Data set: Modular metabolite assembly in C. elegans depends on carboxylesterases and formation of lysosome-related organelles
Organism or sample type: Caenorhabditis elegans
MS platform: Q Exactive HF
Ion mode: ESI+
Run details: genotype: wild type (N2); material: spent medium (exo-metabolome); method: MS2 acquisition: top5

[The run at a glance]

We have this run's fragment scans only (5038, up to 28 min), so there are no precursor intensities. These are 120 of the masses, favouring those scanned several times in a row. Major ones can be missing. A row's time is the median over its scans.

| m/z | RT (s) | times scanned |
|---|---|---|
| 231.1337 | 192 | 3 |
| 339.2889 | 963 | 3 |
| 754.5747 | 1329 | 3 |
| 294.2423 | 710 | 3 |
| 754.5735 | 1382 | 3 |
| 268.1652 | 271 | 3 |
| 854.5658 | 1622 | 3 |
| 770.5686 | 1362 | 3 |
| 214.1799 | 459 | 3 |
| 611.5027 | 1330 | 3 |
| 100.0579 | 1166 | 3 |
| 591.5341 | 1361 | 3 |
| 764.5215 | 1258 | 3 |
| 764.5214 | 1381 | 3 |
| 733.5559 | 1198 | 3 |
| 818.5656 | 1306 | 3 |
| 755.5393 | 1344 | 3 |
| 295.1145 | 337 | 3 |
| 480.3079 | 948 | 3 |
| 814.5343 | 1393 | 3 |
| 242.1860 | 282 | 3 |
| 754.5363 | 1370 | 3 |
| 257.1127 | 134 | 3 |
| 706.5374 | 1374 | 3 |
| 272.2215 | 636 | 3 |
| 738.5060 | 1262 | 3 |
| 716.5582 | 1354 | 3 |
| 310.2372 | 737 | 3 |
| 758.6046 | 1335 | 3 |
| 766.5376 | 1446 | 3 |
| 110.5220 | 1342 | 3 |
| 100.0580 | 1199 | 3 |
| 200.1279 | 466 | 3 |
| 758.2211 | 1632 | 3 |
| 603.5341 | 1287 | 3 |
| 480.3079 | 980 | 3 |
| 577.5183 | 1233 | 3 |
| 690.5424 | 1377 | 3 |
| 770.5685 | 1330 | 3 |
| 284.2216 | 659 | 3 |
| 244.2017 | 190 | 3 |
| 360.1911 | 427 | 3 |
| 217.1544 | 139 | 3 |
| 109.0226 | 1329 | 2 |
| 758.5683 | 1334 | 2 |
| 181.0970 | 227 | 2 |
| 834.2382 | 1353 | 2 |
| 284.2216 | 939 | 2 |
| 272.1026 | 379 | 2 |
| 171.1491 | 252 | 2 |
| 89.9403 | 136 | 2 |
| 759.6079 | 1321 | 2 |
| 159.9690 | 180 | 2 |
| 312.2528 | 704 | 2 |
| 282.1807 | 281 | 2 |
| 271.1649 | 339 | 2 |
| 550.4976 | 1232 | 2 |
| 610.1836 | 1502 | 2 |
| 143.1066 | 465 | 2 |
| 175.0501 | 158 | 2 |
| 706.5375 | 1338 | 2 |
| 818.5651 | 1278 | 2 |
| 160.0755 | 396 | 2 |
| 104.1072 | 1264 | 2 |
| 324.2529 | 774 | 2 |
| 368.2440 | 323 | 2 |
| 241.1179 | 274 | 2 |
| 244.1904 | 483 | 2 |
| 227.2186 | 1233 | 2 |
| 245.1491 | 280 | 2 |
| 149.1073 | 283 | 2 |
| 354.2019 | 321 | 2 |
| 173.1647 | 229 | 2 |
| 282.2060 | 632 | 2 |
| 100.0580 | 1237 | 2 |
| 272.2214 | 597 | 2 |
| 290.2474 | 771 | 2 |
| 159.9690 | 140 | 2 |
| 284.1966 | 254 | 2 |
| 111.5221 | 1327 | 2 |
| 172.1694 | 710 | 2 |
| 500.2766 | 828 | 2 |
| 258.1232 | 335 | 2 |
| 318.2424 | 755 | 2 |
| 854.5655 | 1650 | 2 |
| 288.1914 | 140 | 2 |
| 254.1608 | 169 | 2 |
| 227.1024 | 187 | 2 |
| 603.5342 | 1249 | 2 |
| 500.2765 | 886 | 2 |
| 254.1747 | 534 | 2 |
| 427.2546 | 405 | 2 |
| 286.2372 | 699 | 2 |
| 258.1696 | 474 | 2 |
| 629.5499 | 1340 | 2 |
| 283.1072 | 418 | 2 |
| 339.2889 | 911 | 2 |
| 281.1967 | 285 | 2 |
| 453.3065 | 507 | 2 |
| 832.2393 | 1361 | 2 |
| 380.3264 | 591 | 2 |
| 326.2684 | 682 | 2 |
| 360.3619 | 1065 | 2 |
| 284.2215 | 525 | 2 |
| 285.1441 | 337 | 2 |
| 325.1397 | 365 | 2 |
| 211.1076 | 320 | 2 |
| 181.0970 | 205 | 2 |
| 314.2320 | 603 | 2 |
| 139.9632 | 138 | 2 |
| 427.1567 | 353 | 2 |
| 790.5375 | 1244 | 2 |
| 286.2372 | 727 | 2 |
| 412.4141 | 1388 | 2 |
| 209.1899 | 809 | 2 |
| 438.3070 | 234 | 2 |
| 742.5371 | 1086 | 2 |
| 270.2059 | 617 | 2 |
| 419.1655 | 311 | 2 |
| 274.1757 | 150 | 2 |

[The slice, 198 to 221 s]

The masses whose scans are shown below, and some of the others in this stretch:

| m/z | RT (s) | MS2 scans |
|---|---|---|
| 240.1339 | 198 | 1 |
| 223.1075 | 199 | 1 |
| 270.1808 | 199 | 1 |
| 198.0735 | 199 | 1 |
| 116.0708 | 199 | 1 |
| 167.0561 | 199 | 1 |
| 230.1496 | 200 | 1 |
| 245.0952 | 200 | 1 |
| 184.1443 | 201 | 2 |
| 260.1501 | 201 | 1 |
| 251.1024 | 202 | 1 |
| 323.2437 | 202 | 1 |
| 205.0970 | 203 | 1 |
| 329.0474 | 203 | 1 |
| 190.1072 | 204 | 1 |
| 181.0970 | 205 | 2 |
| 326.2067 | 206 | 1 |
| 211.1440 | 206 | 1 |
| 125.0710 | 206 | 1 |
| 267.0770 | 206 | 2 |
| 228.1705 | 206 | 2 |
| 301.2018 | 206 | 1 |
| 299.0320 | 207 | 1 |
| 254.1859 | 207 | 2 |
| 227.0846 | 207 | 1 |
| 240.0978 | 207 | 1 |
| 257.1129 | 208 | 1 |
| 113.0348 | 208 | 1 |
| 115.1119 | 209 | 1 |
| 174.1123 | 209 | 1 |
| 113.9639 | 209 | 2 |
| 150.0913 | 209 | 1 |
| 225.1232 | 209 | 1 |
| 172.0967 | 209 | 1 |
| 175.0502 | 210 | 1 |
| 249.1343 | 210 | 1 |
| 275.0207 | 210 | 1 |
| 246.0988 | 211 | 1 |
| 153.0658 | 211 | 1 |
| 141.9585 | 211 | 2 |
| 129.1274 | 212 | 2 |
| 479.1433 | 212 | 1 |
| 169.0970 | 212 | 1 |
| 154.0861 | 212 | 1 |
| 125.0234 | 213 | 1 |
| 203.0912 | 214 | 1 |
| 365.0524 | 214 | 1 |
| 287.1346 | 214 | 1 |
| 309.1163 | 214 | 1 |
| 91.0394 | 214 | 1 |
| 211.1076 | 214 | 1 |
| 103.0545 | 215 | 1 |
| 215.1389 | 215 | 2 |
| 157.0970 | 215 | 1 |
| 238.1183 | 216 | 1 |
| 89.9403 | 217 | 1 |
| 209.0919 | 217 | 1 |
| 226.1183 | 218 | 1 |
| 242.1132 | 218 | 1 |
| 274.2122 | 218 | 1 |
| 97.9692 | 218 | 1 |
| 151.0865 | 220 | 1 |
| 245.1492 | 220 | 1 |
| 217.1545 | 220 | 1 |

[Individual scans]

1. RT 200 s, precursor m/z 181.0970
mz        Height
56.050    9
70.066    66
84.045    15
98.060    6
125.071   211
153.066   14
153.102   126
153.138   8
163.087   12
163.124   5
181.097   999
Ion formula C9H13N2O2+; adduct and structure open. Possibly formed in the source.
Assigned peaks:
181.097 = C9H13N2O2+ (precursor)
163.087 = C9H11N2O+ (loss of H2O)
153.102 = C8H13N2O+ (loss of CO)
153.066 = C7H9N2O2+ (loss of C2H4)
125.071 = C6H9N2O+ (loss of C3H4O)
84.045 = C4H6NO+ (loss of C5H7NO)
70.066 = C4H8N+
56.050 = C3H6N+

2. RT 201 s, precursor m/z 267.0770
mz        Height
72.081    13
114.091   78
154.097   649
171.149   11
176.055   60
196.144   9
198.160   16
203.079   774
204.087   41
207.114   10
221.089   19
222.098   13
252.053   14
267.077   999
Tentative composition C10H16N2NaO3S+. This scan alone may not settle the call.
Assigned peaks:
267.077 = C10H16N2NaO3S+ (precursor)
203.079 = C9H12N2NaO2+ (loss of CH4OS)
114.091 = C6H12NO+
Candidates for C10H16N2O3S [M+Na]+, with the chance of each:
Cyclo(L-Pro-OMet), C[S+]([O-])CCC1NC(=O)C2CCCN2C1=O: 0.26
not listed: 0.74

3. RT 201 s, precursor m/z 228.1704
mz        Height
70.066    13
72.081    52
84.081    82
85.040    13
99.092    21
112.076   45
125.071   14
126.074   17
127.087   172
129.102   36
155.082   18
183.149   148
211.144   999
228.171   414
C11H22N3O2+; most likely C11H21N3O2 as [M+H]+. No structure assigned.
Assigned peaks:
228.171 = C11H22N3O2+ (precursor)
211.144 = C11H19N2O2+ (loss of NH3)
183.149 = C10H19N2O+ (loss of CH3NO)
127.087 = C6H11N2O+
112.076 = C6H10NO+
84.081 = C5H10N+
72.081 = C4H10N+
Candidates for C11H21N3O2 [M+H]+, with the chance of each:
3-(4-aminobutyl)-6-propan-2-ylpiperazine-2,5-dione, CC(C)C1NC(=O)C(CCCCN)NC1=O (in silico): 0.18
not listed: 0.82

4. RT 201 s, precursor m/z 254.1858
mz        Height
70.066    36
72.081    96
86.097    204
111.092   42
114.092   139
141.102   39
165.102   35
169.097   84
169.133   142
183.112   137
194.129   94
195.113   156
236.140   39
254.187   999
Tentative composition C13H24N3O2+.
Assigned peaks:
254.187 = C13H24N3O2+ (precursor)
195.113 = C10H15N2O2+ (loss of C3H9N)
194.129 = C10H16N3O+ (loss of C3H8O)
169.133 = C9H17N2O+ (loss of C4H7NO)
169.097 = C8H13N2O2+ (loss of C5H11N)
165.102 = C9H13N2O+ (loss of C4H11NO)
141.102 = C7H13N2O+
114.092 = C6H12NO+
111.092 = C6H11N2+
86.097 = C5H12N+
72.081 = C4H10N+
70.066 = C4H8N+

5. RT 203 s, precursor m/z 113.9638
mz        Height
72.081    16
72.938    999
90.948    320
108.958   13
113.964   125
Reads as inorganic or metal-containing ion.

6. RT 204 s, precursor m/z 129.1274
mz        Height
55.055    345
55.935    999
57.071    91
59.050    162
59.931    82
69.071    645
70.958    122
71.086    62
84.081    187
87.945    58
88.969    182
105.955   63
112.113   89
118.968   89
Low-mass fragments fit 84.081 C5H10N+, 71.086 C5H11+, 69.071 C5H9+, 57.071 C4H9+. Possible markers: 84.081 (lysine or pipecolate immonium).

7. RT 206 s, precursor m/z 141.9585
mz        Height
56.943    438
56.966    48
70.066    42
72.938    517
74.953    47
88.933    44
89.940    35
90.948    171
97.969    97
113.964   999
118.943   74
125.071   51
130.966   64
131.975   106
Reads as inorganic or metal-containing ion.

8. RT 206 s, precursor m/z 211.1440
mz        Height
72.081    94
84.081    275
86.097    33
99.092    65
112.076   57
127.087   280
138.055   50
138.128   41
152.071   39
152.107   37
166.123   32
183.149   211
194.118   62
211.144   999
Appears at about the same time as scan 3, and the two masses fit one molecule, C11H21N3O2, as [M+H]+ there and [M+H-NH3]+ here. The ion is then C11H19N2O2+.
Assigned peaks:
211.144 = C11H19N2O2+ (precursor)
194.118 = C11H16NO2+ (loss of NH3)
183.149 = C10H19N2O+ (loss of CO)
166.123 = C10H16NO+ (loss of CH3NO)
152.107 = C9H14NO+ (loss of C2H5NO)
152.071 = C8H10NO2+ (loss of C3H9N)
138.128 = C9H16N+ (loss of C2H3NO2)
138.055 = C7H8NO2+ (loss of C4H11N)
127.087 = C6H11N2O+ (loss of C5H8O)
112.076 = C6H10NO+ (loss of C5H9NO)
99.092 = C5H11N2+
86.097 = C5H12N+
84.081 = C5H10N+
72.081 = C4H10N+

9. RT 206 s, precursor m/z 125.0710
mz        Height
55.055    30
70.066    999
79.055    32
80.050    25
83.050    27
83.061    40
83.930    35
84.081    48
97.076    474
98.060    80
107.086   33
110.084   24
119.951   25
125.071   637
Ion formula C6H9N2O+; adduct and structure open.
Assigned peaks:
125.071 = C6H9N2O+ (precursor)
98.060 = C5H8NO+ (loss of HCN)
97.076 = C5H9N2+ (loss of CO)
83.061 = C4H7N2+ (loss of C2H2O)
70.066 = C4H8N+ (loss of C2HNO)

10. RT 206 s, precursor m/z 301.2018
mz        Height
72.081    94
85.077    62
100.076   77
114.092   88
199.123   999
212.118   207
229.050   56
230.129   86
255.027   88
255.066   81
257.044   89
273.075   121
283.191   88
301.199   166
Low-mass fragments fit 114.092 C6H12NO+, 100.076 C5H10NO+, 85.077 C4H9N2+, 72.081 C4H10N+. Formula candidates: C17H25N4O+ 0.21.

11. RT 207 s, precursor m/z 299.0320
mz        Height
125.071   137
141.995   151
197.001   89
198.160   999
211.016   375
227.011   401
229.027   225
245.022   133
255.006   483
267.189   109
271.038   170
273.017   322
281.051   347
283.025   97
Likely iron adduct ion: FeC10H15N2O5+.

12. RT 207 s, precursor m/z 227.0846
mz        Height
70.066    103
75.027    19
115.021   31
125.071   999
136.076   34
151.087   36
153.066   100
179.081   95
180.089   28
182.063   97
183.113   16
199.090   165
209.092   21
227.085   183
Tentative composition C10H15N2O2S+.
Assigned peaks:
227.085 = C10H15N2O2S+ (precursor)
199.090 = C9H15N2OS+ (loss of CO)
182.063 = C9H12NOS+ (loss of CH3NO)
179.081 = C9H11N2O2+ (loss of CH4S)
153.066 = C7H9N2O2+ (loss of C3H6S)
125.071 = C6H9N2O+
70.066 = C4H8N+

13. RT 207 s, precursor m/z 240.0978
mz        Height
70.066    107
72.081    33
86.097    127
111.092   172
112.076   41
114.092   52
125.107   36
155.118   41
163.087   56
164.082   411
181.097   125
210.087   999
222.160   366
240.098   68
C10H14N3O4+; most likely C10H13N3O4 as [M+H]+. No structure assigned. This scan alone may not settle the call.
Assigned peaks:
240.098 = C10H14N3O4+ (precursor)
210.087 = C9H12N3O3+ (loss of CH2O)
181.097 = C9H13N2O2+ (loss of CHNO2)
164.082 = C8H10N3O+ (loss of C2H4O3)
163.087 = C9H11N2O+ (loss of CH3NO3)
114.092 = C6H12NO+
112.076 = C6H10NO+
111.092 = C6H11N2+
70.066 = C4H8N+

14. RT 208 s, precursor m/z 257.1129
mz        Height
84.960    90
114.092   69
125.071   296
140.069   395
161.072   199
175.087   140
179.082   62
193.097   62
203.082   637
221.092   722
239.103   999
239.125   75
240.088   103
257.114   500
C11H17N2O5+; most likely C11H16N2O5 as [M+H]+. No structure assigned.
Assigned peaks:
257.114 = C11H17N2O5+ (precursor)
240.088 = C11H14NO5+ (loss of NH3)
239.103 = C11H15N2O4+ (loss of H2O)
221.092 = C11H13N2O3+ (loss of 2 H2O)
203.082 = C11H11N2O2+ (loss of 3 H2O)
193.097 = C10H13N2O2+ (loss of CH2O2 + H2O)
179.082 = C9H11N2O2+ (loss of C2H6O3)
175.087 = C10H11N2O+
161.072 = C9H9N2O+
125.071 = C6H9N2O+
114.092 = C6H12NO+

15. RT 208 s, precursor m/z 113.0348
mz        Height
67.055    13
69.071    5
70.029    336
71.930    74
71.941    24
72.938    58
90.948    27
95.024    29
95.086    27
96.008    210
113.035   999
[M+H]+ of Uracil (C4H4N2O2); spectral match. O=c1cc[nH]c(=O)[nH]1. Compound class: Diazines.
Assigned peaks:
113.035 = C4H5N2O2+ (precursor)
96.008 = C4H2NO2+ (loss of NH3)
95.024 = C4H3N2O+ (loss of H2O)
70.029 = C3H4NO+ (loss of HNCO)

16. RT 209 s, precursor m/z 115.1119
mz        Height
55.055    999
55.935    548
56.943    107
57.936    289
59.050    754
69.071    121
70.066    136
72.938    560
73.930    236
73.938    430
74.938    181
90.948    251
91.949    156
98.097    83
Precursor loses C2H6O to 69.071, C4H8 to 59.050. Low-mass fragments fit 70.066 C4H8N+, 69.071 C5H9+.

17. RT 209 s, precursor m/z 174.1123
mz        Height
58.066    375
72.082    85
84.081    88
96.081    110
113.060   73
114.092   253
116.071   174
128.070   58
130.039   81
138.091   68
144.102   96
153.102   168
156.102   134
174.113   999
C8H16NO3+; most likely C8H15NO3 as [M+H]+. No structure assigned.
Assigned peaks:
174.113 = C8H16NO3+ (precursor)
156.102 = C8H14NO2+ (loss of H2O)
144.102 = C7H14NO2+ (loss of CH2O)
138.091 = C8H12NO+ (loss of 2 H2O)
128.070 = C6H10NO2+ (loss of C2H6O)
116.071 = C5H10NO2+ (loss of C3H6O)
114.092 = C6H12NO+ (loss of C2H4O2)
113.060 = C6H9O2+ (loss of C2H7NO)
96.081 = C6H10N+ (loss of C2H6O3)
84.081 = C5H10N+ (loss of C3H6O3)
72.082 = C4H10N+
58.066 = C3H8N+

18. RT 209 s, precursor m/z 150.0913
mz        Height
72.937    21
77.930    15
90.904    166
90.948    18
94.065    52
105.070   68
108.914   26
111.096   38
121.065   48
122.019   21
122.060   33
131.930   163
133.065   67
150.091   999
Tentative composition C9H12NO+.

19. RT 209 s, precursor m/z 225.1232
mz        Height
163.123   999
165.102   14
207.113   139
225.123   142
C11H17N2O3+; most likely C11H16N2O3 as [M+H]+. No structure assigned.
Assigned peaks:
225.123 = C11H17N2O3+ (precursor)
207.113 = C11H15N2O2+ (loss of H2O)
163.123 = C10H15N2+ (loss of CH2O3)

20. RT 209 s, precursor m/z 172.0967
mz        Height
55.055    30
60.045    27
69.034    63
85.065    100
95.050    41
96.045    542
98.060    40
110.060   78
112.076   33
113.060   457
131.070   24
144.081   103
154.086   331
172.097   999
Ion formula C8H14NO3+; adduct and structure open.
Assigned peaks:
172.097 = C8H14NO3+ (precursor)
154.086 = C8H12NO2+ (loss of H2O)
131.070 = C6H11O3+ (loss of C2H3N)
113.060 = C6H9O2+ (loss of C2H5NO)
112.076 = C6H10NO+ (loss of C2H4O2)
110.060 = C6H8NO+ (loss of C2H6O2)
98.060 = C5H8NO+ (loss of C3H6O2)
96.045 = C5H6NO+ (loss of C3H8O2)
95.050 = C6H7O+ (loss of C2H7NO2)
85.065 = C5H9O+ (loss of C3H5NO2)
69.034 = C4H5O+
60.045 = C2H6NO+
55.055 = C4H7+

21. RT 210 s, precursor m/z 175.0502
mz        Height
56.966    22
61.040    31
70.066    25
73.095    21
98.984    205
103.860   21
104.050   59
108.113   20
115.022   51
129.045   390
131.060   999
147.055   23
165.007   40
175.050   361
Precursor loses CO2 to 131.060, CH2O2 to 129.045. Formula candidates: C9H7N2O2+ 0.93. Assuming C9H7N2O2+: fragments: 131.060 C8H7N2+, 129.045 C8H5N2+, 104.050 C7H6N+.

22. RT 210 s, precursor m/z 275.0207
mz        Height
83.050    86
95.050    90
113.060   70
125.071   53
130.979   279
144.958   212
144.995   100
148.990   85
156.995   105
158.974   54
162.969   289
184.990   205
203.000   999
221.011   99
Likely iron adduct ion: FeC9H15O6+.

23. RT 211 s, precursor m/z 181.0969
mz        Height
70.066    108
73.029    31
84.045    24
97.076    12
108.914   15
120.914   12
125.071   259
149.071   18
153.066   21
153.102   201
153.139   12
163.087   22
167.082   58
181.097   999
Ion formula C9H13N2O2+; adduct and structure open.
Assigned peaks:
181.097 = C9H13N2O2+ (precursor)
167.082 = C8H11N2O2+ (loss of CH2)
163.087 = C9H11N2O+ (loss of H2O)
153.102 = C8H13N2O+ (loss of CO)
153.066 = C7H9N2O2+ (loss of C2H4)
149.071 = C8H9N2O+ (loss of CH4O)
125.071 = C6H9N2O+ (loss of C3H4O)
97.076 = C5H9N2+ (loss of C4H4O2)
84.045 = C4H6NO+ (loss of C5H7NO)
73.029 = C3H5O2+
70.066 = C4H8N+

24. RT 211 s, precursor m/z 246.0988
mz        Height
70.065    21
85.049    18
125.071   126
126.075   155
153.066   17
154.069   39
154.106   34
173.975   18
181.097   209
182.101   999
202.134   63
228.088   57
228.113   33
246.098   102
Tentative composition C10H17N2O3S+. The selected precursor is its M+1 isotope peak.

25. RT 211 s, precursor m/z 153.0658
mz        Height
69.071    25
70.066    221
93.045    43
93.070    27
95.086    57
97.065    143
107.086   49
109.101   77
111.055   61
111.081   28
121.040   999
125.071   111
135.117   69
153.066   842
C7H9N2O2+; most likely C7H8N2O2 as [M+H]+. No structure assigned.
Assigned peaks:
153.066 = C7H9N2O2+ (precursor)
125.071 = C6H9N2O+ (loss of CO)
121.040 = C6H5N2O+ (loss of CH4O)
111.055 = C5H7N2O+ (loss of C2H2O)
97.065 = C6H9O+ (loss of CN2O)
93.045 = C5H5N2+ (loss of C2H4O2)
70.066 = C4H8N+ (loss of C3HNO2)
Candidates for C7H8N2O2 [M+H]+, with the chance of each:
methyl 3-(1H-imidazol-4-yl)prop-2-enoate, COC(=O)C=Cc1c[nH]cn1: 0.39
not listed: 0.61

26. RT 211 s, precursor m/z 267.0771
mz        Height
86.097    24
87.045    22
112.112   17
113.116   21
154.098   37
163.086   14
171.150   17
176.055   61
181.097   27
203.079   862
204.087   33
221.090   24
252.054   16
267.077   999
Tentative composition C10H16N2NaO3S+.
Assigned peaks:
267.077 = C10H16N2NaO3S+ (precursor)
203.079 = C9H12N2NaO2+ (loss of CH4OS)
Candidates for C10H16N2O3S [M+Na]+, with the chance of each:
Cyclo(L-Pro-OMet), C[S+]([O-])CCC1NC(=O)C2CCCN2C1=O: 0.41
not listed: 0.59

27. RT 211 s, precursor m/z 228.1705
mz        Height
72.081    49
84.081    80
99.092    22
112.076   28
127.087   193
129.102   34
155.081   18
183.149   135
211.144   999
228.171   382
C11H22N3O2+; most likely C11H21N3O2 as [M+H]+. No structure assigned.
Assigned peaks:
228.171 = C11H22N3O2+ (precursor)
211.144 = C11H19N2O2+ (loss of NH3)
183.149 = C10H19N2O+ (loss of CH3NO)
127.087 = C6H11N2O+
84.081 = C5H10N+
72.081 = C4H10N+
Candidates for C11H21N3O2 [M+H]+, with the chance of each:
3-(4-aminobutyl)-6-propan-2-ylpiperazine-2,5-dione, CC(C)C1NC(=O)C(CCCCN)NC1=O (in silico): 0.18
not listed: 0.82

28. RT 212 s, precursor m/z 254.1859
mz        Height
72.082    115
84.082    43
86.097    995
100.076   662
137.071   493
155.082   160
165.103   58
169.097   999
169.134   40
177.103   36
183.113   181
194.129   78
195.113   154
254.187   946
Precursor loses C3H9N to 195.113. Formula candidates: C13H24N3O2+ 0.56. Assuming C13H24N3O2+: fragments: 195.113 C10H15N2O2+, 194.129 C10H16N3O+, 183.113 C9H15N2O2+, 169.134 C9H17N2O+, 169.097 C8H13N2O2+, 165.103 C9H13N2O+, 155.082 C7H11N2O2+, 137.071 C7H9N2O+, 100.076 C5H10NO+, 86.097 C5H12N+, 84.082 C5H10N+, 72.082 C4H10N+.

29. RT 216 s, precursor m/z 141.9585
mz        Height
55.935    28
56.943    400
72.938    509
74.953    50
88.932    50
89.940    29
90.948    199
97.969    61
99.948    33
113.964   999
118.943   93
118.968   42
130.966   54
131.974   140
Reads as inorganic or metal-containing ion.

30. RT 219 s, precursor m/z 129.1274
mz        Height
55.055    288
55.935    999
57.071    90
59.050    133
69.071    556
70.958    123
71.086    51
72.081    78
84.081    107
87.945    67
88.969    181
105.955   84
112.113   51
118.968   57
Low-mass fragments fit 84.081 C5H10N+, 72.081 C4H10N+, 71.086 C5H11+, 69.071 C5H9+, 57.071 C4H9+.

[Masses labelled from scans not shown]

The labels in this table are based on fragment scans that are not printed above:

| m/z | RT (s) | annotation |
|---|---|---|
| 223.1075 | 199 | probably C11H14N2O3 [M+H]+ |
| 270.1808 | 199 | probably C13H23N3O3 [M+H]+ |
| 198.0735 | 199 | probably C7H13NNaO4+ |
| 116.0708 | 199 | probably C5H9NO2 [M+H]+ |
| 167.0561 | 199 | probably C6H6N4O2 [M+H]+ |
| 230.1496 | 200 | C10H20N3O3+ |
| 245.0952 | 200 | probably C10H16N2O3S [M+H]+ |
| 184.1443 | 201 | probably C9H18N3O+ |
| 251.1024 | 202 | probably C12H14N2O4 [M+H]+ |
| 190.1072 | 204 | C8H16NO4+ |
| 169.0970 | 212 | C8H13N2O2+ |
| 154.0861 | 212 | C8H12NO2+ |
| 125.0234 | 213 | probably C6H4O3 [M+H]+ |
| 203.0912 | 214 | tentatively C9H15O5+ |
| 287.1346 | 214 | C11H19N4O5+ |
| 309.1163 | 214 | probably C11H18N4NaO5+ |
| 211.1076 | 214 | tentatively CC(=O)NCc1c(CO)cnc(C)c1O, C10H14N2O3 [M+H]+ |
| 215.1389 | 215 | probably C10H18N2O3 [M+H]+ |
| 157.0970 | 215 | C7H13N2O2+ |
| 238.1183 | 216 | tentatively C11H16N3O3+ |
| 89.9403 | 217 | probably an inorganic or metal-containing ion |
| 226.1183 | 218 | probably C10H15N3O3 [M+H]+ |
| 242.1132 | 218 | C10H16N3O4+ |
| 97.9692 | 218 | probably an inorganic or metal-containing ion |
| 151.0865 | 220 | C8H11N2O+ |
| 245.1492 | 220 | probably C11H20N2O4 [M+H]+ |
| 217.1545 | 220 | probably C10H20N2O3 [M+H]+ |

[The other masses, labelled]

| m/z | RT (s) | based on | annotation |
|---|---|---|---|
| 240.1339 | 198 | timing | probably [M+NH4]+ of the molecule that gives 223.1075 (C11H14N2O3) |
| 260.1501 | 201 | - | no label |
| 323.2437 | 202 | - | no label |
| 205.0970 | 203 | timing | probably [M+H-H2O]+ of the molecule that gives 223.1075 (C11H14N2O3) |
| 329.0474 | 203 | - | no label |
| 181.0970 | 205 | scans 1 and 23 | C9H13N2O2+ |
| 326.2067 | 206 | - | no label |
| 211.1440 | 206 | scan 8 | probably C11H18N2O2 [M+H]+ |
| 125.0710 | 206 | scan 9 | C6H9N2O+ |
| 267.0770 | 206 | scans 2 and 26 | tentatively C10H16N2NaO3S+ |
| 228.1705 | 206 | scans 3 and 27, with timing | probably [M+NH4]+ of the molecule that gives 211.1440 (C11H18N2O2) |
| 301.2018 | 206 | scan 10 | no label |
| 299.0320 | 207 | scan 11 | probably an iron adduct ion |
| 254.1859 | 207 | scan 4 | tentatively C13H24N3O2+ |
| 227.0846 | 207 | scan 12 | tentatively C10H15N2O2S+ |
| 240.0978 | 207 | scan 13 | probably C10H13N3O4 [M+H]+ |
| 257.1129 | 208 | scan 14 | probably C11H16N2O5 [M+H]+ |
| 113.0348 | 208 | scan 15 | putatively Uracil, C4H4N2O2 [M+H]+ |
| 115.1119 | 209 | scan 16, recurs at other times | no label (perhaps background, or a peak's tail) |
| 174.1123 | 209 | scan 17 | probably C8H15NO3 [M+H]+ |
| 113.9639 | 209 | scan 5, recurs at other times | probably an inorganic or metal-containing ion (perhaps background, or a peak's tail) |
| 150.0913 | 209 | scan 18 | tentatively C9H12NO+ |
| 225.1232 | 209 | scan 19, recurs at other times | probably C11H16N2O3 [M+H]+ (perhaps background, or a peak's tail) |
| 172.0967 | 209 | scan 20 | C8H14NO3+ |
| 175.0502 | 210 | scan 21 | no label |
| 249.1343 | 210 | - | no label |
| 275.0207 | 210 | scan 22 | probably an iron adduct ion |
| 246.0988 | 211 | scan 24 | perhaps an isotope peak of C10H17N2O3S+ |
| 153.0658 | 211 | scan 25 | probably C7H8N2O2 [M+H]+ |
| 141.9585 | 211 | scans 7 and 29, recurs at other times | probably an inorganic or metal-containing ion (perhaps background, or a peak's tail) |
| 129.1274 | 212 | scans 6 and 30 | no label |
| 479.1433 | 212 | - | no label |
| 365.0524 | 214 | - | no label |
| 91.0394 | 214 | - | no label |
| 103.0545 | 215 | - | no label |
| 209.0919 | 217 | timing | probably [M+H-NH3]+ of the molecule that gives 226.1183 (C10H15N3O3) |
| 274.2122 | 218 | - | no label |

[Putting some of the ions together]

- At 199 s, 3 masses probably come from one molecule, C11H14N2O3: 223.1075 [M+H]+, 240.1339 [M+NH4]+ and 205.0970 [M+H-H2O]+.
- At 206 s, 2 masses probably come from one molecule, C11H18N2O2: 211.1440 [M+H]+ and 228.1705 [M+NH4]+.
- At 218 s, 2 masses probably come from one molecule, C10H15N3O3: 226.1183 [M+H]+ and 209.0919 [M+H-NH3]+.